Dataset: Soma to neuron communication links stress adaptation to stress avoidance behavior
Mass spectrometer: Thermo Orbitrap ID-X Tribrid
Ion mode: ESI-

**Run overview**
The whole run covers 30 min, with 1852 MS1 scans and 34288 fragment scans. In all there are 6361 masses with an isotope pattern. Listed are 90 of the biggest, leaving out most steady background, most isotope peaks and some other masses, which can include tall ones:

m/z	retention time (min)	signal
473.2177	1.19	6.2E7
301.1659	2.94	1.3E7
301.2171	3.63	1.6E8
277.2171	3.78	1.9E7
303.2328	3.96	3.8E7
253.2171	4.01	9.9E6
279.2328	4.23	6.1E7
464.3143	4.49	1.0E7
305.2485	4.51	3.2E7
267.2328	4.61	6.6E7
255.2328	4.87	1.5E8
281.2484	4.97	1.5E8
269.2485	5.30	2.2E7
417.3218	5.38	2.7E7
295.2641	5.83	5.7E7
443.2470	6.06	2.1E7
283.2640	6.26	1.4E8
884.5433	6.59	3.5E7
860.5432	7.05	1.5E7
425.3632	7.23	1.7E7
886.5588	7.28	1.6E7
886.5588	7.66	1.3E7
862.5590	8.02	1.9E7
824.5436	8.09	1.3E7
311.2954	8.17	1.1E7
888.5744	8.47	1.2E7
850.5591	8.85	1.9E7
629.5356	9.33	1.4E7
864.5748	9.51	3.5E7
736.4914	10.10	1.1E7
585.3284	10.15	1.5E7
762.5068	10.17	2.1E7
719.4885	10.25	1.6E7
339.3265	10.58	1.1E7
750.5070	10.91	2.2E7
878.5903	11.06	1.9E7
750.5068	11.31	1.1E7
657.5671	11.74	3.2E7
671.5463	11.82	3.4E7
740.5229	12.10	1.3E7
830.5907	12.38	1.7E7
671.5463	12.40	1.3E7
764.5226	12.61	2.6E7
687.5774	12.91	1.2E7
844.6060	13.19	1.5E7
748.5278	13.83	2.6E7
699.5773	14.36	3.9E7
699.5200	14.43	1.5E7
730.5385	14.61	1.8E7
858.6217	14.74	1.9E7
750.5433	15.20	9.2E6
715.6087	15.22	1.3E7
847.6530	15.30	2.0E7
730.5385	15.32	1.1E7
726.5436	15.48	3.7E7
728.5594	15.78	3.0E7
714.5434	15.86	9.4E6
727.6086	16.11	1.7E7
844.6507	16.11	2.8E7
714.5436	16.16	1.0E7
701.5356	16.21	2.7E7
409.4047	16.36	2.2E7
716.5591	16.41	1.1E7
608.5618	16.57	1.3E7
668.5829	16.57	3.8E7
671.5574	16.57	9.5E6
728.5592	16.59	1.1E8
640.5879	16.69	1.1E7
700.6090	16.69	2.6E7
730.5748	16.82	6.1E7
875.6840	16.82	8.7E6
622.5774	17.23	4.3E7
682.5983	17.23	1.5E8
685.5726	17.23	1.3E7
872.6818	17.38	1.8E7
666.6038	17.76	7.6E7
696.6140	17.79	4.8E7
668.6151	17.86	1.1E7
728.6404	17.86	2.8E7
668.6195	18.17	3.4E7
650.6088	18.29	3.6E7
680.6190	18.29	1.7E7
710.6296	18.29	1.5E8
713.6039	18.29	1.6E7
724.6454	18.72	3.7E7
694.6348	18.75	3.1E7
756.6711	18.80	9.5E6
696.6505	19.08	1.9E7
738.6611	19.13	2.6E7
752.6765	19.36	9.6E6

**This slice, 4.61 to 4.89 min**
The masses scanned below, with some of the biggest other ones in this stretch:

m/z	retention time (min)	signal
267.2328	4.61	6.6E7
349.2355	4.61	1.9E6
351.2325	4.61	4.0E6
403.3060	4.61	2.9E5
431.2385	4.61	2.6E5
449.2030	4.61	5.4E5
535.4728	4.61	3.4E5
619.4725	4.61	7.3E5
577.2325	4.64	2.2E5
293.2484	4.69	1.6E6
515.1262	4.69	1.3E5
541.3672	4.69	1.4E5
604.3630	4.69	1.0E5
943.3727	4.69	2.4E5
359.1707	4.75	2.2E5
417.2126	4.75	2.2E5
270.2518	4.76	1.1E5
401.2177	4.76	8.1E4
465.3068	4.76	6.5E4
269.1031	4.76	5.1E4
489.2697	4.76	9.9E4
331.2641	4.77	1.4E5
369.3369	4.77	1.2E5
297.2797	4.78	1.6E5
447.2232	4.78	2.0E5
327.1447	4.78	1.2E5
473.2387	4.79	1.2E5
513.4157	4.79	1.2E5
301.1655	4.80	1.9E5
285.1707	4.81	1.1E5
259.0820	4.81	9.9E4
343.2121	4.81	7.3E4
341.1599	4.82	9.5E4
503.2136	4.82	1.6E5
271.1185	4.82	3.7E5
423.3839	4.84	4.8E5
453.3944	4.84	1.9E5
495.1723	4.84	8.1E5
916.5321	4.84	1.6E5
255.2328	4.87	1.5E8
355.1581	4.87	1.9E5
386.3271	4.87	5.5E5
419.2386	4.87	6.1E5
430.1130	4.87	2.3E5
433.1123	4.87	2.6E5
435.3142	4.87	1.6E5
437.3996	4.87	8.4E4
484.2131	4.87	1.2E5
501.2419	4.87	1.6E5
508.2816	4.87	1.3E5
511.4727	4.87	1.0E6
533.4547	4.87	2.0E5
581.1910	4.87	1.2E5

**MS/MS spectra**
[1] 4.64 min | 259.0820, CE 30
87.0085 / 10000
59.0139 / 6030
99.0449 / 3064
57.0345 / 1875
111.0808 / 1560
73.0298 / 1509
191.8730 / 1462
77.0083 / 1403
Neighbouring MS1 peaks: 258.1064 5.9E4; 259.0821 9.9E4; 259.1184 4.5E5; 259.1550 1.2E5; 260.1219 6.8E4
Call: Assigned product ions: 111.0808 C7H11O-, 99.0449 C5H7O2-, 87.0085 C3H3O3-, 73.0298 C3H5O2-, 59.0139 C2H3O2-, 57.0345 C3H5O-. Ion formula C11H15O7-; adduct and structure open. Estimated probability 0.99.

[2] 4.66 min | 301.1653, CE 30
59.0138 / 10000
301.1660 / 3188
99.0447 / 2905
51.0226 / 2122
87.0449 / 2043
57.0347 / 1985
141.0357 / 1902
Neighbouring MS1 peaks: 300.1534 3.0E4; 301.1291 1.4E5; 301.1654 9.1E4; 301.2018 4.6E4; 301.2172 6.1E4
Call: Ion formula C15H25O6-; adduct and structure open. Estimated probability 0.99.

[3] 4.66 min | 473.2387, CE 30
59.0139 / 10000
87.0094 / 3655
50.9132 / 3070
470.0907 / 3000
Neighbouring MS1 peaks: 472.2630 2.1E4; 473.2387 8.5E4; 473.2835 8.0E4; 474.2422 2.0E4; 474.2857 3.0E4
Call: Ion formula C23H37O10-; adduct and structure open. This scan alone may not settle the call. Estimated probability 0.90. The spectrum may be mixed.

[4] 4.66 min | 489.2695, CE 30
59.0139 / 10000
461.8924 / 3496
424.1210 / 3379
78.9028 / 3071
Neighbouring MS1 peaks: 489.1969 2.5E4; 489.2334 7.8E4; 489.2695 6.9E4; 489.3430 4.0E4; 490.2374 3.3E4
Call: Best ion formula, uncertain: C24H41O10-. This ion alone may not settle the call. Estimated probability 0.73. The spectrum may be mixed.

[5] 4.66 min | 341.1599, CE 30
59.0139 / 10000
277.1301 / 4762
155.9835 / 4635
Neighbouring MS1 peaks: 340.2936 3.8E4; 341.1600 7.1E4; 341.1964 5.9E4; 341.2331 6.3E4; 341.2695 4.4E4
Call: Best ion formula, uncertain: C17H25O7-. Estimated probability 0.86. The spectrum may be mixed.

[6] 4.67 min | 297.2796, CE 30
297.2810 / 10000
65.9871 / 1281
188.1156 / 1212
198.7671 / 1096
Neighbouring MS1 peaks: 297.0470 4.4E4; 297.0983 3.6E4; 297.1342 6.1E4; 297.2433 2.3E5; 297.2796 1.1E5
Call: Best ion formula, uncertain: C19H37O2-. The spectrum may be mixed.

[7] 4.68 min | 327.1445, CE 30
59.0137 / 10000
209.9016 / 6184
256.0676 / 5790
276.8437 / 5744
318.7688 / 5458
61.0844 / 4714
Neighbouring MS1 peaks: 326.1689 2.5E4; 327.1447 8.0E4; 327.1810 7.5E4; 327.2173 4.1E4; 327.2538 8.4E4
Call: Best ion formula, uncertain: C16H23O7-. This scan alone may not settle the call. The spectrum may be mixed.

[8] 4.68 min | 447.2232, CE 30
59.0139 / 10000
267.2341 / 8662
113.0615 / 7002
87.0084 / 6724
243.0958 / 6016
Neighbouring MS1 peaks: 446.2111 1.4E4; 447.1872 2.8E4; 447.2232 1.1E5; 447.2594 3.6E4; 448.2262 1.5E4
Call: Best ion formula, uncertain: C21H35O10-. Estimated probability 0.71.

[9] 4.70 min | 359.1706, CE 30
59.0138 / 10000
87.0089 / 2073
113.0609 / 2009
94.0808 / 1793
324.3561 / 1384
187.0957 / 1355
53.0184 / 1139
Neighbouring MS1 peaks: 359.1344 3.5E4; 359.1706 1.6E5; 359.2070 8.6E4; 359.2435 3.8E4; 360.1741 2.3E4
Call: Fragments: 113.0609 C6H9O2-, 87.0089 C3H3O3-, 59.0138 C2H3O2-. Ion formula C17H27O8-; adduct and structure open. Estimated probability 0.98.

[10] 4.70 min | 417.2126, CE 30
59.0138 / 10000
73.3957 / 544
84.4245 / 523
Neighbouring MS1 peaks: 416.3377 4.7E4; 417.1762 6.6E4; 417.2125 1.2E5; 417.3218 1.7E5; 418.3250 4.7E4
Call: Ion formula C20H33O9-; adduct and structure open. This scan alone may not settle the call. Estimated probability 0.90. The spectrum may be mixed.

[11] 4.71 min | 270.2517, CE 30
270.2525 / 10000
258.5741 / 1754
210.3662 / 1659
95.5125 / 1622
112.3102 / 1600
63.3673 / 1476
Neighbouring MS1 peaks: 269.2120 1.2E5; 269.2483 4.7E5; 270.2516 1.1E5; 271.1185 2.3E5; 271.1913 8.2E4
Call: Best ion formula, uncertain: C17H33O2-. The selected precursor is its M+1 isotope peak.

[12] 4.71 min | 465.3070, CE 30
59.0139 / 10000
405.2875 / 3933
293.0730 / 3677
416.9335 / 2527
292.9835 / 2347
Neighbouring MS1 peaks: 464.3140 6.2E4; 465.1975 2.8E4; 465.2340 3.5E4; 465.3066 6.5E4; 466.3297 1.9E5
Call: Neutral losses: C2H4O2 to 405.2875. The spectrum may be mixed.

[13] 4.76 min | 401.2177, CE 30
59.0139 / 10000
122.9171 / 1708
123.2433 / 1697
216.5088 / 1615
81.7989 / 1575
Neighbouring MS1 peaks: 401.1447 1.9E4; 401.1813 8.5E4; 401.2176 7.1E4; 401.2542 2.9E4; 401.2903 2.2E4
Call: Ion formula C20H33O8-; adduct and structure open. This scan alone may not settle the call. Estimated probability 0.92. The spectrum may be mixed.

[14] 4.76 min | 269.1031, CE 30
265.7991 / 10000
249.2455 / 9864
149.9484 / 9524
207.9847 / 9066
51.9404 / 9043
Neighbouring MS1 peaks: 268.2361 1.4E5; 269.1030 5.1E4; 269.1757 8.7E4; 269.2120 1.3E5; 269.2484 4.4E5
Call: Ion formula C13H17O6-; adduct and structure open. This scan alone may not settle the call. The spectrum may be mixed.

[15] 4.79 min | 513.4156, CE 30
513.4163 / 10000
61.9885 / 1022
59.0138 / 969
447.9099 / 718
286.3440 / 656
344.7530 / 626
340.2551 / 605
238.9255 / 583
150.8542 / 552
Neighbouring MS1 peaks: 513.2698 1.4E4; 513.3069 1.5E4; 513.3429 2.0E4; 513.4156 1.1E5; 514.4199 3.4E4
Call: Best ion formula, uncertain: C30H57O6-. This scan alone may not settle the call.

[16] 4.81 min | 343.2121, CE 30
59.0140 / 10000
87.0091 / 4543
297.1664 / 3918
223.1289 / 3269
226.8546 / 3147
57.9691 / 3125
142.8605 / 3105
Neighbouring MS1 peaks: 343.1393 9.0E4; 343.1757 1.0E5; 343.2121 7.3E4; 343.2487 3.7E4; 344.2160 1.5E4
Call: Peaks explained: 87.0091 C3H3O3-, 59.0140 C2H3O2-. Best ion formula, uncertain: C18H31O6-. Much of the strong signal is not assigned to this ion. The spectrum may be mixed.

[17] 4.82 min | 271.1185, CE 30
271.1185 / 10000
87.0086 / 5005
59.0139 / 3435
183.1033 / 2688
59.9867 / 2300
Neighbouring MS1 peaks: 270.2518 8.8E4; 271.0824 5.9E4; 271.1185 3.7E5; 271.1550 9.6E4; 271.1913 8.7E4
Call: Fragment formulas: 183.1033 C10H15O3-, 87.0086 C3H3O3-, 59.0139 C2H3O2-. Best ion formula, uncertain: C13H19O6-. Estimated probability 0.88.

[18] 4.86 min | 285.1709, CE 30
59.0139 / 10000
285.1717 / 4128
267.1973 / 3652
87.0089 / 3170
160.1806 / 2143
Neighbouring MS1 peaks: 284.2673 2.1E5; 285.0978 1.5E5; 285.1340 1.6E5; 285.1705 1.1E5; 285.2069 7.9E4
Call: Fragments: 87.0089 C3H3O3-, 59.0139 C2H3O2-. Best ion formula, uncertain: C15H25O5-. Estimated probability 0.62. The spectrum may be mixed.

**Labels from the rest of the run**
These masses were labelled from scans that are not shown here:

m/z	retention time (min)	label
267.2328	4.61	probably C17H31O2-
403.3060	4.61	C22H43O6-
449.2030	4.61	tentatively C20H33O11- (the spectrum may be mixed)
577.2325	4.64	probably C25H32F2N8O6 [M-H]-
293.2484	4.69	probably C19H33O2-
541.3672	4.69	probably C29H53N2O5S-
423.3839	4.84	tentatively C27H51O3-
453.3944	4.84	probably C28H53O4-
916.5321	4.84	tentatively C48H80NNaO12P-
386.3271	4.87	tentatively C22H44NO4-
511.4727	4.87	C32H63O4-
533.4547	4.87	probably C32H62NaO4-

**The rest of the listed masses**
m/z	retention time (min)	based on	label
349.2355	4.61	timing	probably [M-H+CH3COONa]- of the molecule that gives 267.2328 (C17H32O2)
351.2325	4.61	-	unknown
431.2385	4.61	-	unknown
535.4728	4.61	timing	probably [2M-H]- of the molecule that gives 267.2328 (C17H32O2)
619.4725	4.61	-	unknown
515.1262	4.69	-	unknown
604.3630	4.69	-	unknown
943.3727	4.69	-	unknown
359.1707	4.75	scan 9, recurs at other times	C17H27O8- (perhaps background, or a peak's tail)
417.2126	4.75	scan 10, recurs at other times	probably C20H33O9- (the spectrum may be mixed) (perhaps background, or a peak's tail)
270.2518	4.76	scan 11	perhaps an isotope peak of C17H33O2-
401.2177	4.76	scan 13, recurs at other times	probably C20H33O8- (the spectrum may be mixed) (perhaps background, or a peak's tail)
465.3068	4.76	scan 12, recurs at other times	unknown (perhaps background, or a peak's tail)
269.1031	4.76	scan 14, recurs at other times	probably C13H17O6- (the spectrum may be mixed) (perhaps background, or a peak's tail)
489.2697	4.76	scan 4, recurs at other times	tentatively C24H41O10- (the spectrum may be mixed) (perhaps background, or a peak's tail)
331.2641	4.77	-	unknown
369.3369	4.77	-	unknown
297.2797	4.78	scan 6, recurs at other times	tentatively C19H37O2- (the spectrum may be mixed) (perhaps background, or a peak's tail)
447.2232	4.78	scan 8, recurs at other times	tentatively C21H35O10- (perhaps background, or a peak's tail)
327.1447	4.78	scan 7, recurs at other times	tentatively C16H23O7- (the spectrum may be mixed) (perhaps background, or a peak's tail)
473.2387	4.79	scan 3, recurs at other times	probably C23H37O10- (the spectrum may be mixed) (perhaps background, or a peak's tail)
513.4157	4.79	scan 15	tentatively C30H57O6-
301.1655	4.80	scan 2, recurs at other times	C15H25O6- (perhaps background, or a peak's tail)
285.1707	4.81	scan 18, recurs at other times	tentatively C15H25O5- (the spectrum may be mixed) (perhaps background, or a peak's tail)
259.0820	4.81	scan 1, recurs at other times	C11H15O7- (perhaps background, or a peak's tail)
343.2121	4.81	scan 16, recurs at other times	tentatively C18H31O6- (the spectrum may be mixed) (perhaps background, or a peak's tail)
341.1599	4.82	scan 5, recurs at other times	tentatively C17H25O7- (the spectrum may be mixed) (perhaps background, or a peak's tail)
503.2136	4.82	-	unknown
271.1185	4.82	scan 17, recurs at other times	tentatively C13H19O6- (perhaps background, or a peak's tail)
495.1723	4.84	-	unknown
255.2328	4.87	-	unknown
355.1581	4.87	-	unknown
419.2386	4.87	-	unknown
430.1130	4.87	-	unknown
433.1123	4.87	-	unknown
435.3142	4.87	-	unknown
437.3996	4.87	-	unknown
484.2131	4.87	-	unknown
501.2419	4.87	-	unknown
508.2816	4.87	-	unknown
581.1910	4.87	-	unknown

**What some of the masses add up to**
- At 4.61 min, 3 masses probably come from one molecule, C17H32O2: 267.2328 [M-H]-, 349.2355 [M-H+CH3COONa]- and 535.4728 [2M-H]-.